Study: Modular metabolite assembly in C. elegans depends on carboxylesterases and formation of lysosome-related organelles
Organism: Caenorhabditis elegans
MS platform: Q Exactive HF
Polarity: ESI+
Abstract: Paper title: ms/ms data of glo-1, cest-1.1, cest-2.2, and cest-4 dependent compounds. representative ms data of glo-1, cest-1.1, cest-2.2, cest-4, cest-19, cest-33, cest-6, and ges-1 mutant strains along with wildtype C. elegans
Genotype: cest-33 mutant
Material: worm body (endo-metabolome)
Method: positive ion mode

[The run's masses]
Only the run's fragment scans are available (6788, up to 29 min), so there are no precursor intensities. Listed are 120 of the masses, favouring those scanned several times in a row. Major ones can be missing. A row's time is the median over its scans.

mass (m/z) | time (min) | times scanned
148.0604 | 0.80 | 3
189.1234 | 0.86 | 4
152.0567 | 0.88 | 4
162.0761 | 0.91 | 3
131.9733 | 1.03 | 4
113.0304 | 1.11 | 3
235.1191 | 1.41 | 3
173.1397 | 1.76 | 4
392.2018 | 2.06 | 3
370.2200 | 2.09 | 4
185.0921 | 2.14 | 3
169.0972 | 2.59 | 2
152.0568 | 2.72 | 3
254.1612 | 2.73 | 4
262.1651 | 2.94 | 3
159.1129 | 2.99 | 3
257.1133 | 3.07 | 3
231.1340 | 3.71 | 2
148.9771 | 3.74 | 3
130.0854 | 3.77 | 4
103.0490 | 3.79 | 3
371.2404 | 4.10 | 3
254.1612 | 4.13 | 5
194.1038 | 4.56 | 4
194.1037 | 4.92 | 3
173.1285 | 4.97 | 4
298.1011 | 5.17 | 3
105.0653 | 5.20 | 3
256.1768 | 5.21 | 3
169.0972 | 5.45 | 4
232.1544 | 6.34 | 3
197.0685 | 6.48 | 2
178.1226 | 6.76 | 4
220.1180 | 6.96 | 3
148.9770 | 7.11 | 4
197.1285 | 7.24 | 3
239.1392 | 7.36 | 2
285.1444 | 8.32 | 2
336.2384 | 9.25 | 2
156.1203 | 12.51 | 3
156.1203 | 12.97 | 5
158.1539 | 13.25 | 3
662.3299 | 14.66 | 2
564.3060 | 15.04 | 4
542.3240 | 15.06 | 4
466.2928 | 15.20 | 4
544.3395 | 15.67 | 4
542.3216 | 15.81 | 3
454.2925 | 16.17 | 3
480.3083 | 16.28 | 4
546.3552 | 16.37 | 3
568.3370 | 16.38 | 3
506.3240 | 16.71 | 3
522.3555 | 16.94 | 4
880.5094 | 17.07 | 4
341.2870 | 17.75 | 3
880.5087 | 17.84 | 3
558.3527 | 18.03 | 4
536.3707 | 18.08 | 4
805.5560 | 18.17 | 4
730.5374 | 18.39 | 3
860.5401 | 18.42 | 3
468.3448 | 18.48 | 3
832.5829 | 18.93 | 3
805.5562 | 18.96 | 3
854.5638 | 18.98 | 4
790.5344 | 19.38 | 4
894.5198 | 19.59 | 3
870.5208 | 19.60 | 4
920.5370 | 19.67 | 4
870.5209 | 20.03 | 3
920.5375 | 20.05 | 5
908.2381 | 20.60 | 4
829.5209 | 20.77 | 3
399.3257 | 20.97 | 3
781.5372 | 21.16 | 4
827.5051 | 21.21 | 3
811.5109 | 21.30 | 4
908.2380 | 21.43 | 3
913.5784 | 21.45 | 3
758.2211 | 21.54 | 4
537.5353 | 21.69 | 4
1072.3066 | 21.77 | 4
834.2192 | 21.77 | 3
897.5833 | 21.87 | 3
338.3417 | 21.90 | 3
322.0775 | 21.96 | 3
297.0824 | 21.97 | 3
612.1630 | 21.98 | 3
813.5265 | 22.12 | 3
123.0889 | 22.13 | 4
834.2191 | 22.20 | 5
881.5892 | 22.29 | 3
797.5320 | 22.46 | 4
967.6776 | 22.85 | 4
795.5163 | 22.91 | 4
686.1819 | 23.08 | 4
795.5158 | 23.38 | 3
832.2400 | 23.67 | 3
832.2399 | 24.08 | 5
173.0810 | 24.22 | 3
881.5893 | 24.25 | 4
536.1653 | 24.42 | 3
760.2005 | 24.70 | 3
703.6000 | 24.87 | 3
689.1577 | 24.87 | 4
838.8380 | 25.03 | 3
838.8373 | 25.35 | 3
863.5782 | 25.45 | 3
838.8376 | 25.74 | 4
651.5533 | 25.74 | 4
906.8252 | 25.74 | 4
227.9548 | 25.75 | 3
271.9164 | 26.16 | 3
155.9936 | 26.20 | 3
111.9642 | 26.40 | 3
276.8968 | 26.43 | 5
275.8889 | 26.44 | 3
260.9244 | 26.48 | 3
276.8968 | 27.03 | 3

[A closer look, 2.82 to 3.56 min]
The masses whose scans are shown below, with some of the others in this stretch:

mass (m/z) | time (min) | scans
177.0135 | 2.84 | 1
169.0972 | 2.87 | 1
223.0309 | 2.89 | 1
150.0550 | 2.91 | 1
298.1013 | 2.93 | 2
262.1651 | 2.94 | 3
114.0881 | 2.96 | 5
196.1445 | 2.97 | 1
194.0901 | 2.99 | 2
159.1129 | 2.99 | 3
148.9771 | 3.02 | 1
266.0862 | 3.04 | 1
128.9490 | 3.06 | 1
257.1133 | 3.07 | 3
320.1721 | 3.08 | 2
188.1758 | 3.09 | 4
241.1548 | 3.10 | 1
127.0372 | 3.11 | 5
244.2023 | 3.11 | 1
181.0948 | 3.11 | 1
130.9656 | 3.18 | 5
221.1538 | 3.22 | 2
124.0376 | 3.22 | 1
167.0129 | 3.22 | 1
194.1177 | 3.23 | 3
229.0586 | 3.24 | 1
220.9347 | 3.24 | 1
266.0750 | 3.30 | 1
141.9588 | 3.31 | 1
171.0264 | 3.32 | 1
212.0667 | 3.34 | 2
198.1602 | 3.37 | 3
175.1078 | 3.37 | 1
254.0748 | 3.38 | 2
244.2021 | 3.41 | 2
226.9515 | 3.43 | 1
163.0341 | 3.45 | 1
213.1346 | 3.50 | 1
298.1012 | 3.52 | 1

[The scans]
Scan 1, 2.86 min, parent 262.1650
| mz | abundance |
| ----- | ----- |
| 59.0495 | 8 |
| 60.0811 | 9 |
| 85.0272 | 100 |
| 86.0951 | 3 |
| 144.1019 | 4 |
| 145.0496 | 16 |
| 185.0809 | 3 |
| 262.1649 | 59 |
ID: acylcarnitine; CAR 5:0;O; C12H23NO5; [M+H]+.

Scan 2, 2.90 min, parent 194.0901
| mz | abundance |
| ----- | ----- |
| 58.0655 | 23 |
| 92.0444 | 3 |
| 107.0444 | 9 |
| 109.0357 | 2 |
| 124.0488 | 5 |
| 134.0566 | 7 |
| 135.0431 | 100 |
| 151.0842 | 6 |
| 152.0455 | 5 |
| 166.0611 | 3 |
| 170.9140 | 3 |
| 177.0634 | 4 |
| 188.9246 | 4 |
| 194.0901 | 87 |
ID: Best ion formula, uncertain: C7H13N3NaO2+.

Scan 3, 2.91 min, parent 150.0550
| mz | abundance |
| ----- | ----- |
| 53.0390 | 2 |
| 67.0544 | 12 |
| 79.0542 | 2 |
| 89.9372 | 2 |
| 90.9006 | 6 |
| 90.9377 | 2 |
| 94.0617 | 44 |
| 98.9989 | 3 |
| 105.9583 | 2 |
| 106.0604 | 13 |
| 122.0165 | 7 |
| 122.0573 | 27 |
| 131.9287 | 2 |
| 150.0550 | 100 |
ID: Best ion formula, uncertain: C8H8NO2+. The call may need more than this one scan.

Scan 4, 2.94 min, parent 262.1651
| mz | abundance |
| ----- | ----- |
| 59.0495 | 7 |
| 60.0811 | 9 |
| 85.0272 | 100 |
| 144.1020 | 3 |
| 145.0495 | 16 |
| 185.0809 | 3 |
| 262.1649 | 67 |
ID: CAR 5:0;O, C12H23NO5, [M+H]+; acylcarnitine by its class-specific fragments. Only the carbons, unsaturation and extra oxygens of the chain are known.

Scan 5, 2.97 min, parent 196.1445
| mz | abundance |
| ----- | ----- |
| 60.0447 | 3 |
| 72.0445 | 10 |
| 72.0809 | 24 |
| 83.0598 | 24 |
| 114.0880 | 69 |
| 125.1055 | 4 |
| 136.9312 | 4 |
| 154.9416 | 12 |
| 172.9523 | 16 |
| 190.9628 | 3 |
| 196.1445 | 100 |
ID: Best ion formula, uncertain: C10H18N3O+. Another ion of the same compound would help confirm this.

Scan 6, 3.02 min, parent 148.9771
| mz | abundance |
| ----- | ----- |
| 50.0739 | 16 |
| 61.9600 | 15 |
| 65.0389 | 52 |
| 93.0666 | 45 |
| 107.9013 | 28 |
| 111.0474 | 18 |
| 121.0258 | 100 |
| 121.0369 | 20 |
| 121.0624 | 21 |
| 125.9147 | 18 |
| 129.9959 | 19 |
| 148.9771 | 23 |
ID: Reads as iron adduct ion (FeC2H7NO3+). This scan alone may not settle the call. (p = 0.95)

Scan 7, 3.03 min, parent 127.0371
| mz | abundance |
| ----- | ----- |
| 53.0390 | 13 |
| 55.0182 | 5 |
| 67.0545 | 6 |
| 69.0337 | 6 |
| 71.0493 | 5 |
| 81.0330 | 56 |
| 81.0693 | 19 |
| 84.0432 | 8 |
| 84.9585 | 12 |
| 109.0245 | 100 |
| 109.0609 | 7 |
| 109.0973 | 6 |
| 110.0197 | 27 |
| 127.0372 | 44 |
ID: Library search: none. Formula: undetermined. Low-mass fragments fit 81.0330 C5H5O+.

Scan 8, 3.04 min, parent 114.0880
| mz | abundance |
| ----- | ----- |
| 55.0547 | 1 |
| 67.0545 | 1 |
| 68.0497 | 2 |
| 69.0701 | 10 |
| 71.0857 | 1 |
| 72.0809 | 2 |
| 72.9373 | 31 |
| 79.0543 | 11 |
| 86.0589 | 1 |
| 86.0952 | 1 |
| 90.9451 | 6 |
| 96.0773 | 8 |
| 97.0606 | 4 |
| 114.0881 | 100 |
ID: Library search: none. Formula: undetermined. Mass differences fit NH3 to 97.0606, H2O to 96.0773.

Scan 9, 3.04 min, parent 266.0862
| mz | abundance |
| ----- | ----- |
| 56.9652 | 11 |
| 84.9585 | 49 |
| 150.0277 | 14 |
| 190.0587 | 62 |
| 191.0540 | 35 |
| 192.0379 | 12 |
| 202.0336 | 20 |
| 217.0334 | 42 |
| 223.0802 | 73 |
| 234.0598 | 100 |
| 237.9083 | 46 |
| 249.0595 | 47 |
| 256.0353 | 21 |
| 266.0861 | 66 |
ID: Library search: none. Formula: undetermined. Mass differences fit C2H5NO2 to 191.0540.

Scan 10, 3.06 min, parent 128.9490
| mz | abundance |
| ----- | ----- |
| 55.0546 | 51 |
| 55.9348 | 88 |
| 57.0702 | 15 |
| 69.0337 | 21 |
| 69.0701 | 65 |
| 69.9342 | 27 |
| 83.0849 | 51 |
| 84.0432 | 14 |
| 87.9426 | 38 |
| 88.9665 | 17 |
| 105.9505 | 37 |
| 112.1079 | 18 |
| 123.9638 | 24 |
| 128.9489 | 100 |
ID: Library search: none. Formula: undetermined.

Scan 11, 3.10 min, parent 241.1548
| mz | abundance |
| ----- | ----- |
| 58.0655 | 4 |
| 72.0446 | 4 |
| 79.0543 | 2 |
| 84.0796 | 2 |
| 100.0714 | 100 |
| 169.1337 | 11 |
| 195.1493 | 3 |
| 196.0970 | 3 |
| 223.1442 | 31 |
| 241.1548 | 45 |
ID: Best ion formula, uncertain: C12H21N2O3+. The call may need more than this one scan. Much of the strong signal is not assigned to this ion.

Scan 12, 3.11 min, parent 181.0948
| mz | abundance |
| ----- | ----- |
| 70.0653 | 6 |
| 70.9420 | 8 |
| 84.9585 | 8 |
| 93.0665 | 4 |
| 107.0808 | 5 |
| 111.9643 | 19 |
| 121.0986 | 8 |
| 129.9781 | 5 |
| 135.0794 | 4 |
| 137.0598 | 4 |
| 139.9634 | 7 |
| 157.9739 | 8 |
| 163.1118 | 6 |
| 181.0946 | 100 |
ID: Best ion formula, uncertain: C7H14N2NaO2+. Another ion of the same compound would help confirm this.

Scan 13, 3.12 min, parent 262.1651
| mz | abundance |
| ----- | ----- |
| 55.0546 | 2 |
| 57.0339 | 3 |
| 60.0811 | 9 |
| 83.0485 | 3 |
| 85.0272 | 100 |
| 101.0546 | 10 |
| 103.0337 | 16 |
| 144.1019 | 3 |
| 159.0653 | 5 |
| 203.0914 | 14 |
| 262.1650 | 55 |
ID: [M+H]+ of CAR 5:0;O, C12H23NO5 (rule-based lipid annotation). The places of the oxygens and of any double bond are not determined.

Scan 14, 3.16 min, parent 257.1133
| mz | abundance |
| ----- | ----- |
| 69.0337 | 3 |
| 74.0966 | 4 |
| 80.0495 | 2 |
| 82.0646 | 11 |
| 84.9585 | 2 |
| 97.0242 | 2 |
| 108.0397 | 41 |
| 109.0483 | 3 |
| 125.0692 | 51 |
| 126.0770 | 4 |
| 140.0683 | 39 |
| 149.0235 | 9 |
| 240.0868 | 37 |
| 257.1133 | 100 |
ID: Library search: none. Formula: undetermined. Mass differences fit C5H8O4 to 125.0692. Low-mass fragments fit 109.0483 C3H9O4+, 82.0646 C5H8N+.

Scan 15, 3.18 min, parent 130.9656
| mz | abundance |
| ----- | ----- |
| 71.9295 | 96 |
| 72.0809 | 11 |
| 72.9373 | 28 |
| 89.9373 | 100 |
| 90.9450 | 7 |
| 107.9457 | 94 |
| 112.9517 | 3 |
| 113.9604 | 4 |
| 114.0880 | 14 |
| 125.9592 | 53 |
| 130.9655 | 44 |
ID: Likely inorganic or metal-containing ion. (p = 0.80)

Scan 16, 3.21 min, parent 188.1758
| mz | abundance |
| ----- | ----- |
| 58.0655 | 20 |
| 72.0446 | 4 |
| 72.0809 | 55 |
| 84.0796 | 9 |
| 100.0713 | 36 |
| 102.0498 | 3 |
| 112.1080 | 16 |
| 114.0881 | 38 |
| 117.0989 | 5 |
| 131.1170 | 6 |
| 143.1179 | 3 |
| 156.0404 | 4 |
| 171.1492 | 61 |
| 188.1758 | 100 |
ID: Ion formula C9H22N3O+; adduct and structure open. Another ion of the same compound would help confirm this.

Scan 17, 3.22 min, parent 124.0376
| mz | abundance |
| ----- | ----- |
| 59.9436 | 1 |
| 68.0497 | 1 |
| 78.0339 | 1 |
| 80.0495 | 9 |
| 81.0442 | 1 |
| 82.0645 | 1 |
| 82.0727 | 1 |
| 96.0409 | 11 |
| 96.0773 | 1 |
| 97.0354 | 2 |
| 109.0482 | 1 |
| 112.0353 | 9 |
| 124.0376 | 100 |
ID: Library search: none. Formula: undetermined. Mass differences fit CO to 96.0409.

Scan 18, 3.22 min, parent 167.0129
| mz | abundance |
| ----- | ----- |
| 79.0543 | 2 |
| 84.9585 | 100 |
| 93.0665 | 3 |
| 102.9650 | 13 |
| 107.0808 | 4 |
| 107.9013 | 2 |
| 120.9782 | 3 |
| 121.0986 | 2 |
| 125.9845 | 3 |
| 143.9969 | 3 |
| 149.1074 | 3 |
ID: Likely inorganic or metal-containing ion. (p = 0.80)

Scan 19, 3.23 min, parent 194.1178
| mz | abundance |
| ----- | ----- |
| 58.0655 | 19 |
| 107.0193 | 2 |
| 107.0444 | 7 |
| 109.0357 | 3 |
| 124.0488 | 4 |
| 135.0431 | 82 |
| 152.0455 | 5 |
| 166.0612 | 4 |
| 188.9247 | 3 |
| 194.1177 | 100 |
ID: Best ion formula, uncertain: C11H16NO2+. Another ion of the same compound would help confirm this. (p = 0.71)

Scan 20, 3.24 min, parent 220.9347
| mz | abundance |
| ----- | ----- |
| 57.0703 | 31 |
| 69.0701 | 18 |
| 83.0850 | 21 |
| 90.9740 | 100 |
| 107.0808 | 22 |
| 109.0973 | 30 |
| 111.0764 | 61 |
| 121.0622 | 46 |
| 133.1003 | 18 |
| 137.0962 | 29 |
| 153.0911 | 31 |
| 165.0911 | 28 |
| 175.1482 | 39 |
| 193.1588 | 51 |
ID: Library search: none. Formula: undetermined.

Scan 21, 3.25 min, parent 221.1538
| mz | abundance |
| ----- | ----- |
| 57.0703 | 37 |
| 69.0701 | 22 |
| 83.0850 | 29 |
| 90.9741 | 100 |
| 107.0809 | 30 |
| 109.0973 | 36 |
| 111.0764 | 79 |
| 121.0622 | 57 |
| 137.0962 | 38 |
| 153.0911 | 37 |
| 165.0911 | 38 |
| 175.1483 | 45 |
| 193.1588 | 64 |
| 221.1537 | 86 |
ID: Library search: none. Formula: undetermined. Mass differences fit C4H8 to 165.0911, C5H8 to 153.0911. Low-mass fragments fit 83.0850 C6H11+.

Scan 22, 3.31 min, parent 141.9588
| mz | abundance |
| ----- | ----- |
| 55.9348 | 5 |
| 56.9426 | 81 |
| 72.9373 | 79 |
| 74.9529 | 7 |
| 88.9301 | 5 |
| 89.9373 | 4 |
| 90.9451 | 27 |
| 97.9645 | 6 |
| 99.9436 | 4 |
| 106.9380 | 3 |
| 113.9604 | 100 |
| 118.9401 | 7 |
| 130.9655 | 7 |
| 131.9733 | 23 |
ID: Likely inorganic or metal-containing ion. (p = 0.80)

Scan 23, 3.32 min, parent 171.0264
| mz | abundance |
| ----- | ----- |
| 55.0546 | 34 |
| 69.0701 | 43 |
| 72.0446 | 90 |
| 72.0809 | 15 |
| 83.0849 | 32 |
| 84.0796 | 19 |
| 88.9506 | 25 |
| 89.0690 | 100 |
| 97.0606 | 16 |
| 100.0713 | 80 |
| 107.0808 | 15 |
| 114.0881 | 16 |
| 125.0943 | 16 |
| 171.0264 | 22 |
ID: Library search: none. Formula: undetermined.

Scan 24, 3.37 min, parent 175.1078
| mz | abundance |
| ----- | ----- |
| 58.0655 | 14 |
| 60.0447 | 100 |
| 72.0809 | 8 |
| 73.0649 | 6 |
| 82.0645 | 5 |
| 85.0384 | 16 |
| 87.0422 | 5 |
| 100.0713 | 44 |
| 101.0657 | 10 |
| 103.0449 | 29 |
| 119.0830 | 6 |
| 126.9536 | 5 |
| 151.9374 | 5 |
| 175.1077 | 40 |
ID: C7H15N2O3+; most likely C7H14N2O3 as [M+H]+. No structure assigned. (p = 0.85)

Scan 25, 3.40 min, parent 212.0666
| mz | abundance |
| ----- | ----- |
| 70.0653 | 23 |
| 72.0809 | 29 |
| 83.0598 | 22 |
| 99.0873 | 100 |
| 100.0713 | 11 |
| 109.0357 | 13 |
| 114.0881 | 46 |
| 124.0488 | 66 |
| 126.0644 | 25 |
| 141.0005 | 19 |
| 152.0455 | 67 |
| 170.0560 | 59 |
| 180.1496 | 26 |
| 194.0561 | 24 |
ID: Fragments: 126.0644 C5H8N3O+, 124.0488 C5H6N3O+. C8H10N3O4+; most likely C8H9N3O4 as [M+H]+. No structure assigned.

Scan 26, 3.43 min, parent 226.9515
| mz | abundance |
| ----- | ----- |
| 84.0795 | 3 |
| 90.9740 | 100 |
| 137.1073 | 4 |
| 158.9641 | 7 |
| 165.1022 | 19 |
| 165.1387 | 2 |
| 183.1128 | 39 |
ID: Likely salt cluster ion. (p = 0.97)

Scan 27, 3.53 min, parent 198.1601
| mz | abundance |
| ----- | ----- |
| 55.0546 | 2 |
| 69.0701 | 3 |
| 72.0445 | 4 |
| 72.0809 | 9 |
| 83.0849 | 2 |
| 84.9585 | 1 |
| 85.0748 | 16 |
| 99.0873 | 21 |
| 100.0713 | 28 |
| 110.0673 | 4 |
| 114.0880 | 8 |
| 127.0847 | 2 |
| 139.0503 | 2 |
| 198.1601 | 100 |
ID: Best ion formula, uncertain: C10H20N3O+.

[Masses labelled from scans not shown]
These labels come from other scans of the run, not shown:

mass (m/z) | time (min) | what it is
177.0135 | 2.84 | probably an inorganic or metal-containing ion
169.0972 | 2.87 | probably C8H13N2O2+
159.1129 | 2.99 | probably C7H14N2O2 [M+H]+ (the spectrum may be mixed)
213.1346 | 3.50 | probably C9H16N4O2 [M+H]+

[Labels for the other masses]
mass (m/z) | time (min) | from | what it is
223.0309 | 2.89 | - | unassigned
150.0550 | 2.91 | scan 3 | tentatively C8H8NO2+
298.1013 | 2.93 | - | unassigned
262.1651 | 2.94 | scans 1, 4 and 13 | CAR 5:0;O, C12H23NO5 [M+H]+
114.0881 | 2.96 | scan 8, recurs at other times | unassigned (perhaps background, or a peak's tail)
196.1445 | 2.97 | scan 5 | tentatively C10H18N3O+
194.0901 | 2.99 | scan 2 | tentatively C7H13N3NaO2+
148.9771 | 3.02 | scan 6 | probably an iron adduct ion
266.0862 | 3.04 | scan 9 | unassigned
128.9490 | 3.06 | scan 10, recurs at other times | unassigned (perhaps background, or a peak's tail)
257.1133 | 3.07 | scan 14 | unassigned
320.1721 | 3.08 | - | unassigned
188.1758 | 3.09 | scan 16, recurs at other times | probably C9H22N3O+ (perhaps background, or a peak's tail)
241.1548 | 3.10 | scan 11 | tentatively C12H21N2O3+ (the spectrum may be mixed)
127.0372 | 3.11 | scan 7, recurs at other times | unassigned (perhaps background, or a peak's tail)
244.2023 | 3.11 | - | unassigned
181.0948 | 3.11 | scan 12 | tentatively C7H14N2NaO2+
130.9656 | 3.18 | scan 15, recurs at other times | probably an inorganic or metal-containing ion (perhaps background, or a peak's tail)
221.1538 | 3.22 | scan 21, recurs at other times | unassigned (perhaps background, or a peak's tail)
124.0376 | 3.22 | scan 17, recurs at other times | unassigned (perhaps background, or a peak's tail)
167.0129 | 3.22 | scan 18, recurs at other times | probably an inorganic or metal-containing ion (perhaps background, or a peak's tail)
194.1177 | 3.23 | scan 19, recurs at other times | tentatively C11H16NO2+ (perhaps background, or a peak's tail)
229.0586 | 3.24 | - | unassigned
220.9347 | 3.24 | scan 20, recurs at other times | unassigned (perhaps background, or a peak's tail)
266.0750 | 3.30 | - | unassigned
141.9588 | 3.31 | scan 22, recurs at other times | probably an inorganic or metal-containing ion (perhaps background, or a peak's tail)
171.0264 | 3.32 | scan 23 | unassigned
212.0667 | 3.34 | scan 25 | probably C8H9N3O4 [M+H]+
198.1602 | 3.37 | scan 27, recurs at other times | tentatively C10H20N3O+ (perhaps background, or a peak's tail)
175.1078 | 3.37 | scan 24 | probably C7H14N2O3 [M+H]+
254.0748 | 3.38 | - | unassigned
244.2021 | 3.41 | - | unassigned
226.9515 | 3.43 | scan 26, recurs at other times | probably a salt cluster ion (perhaps background, or a peak's tail)
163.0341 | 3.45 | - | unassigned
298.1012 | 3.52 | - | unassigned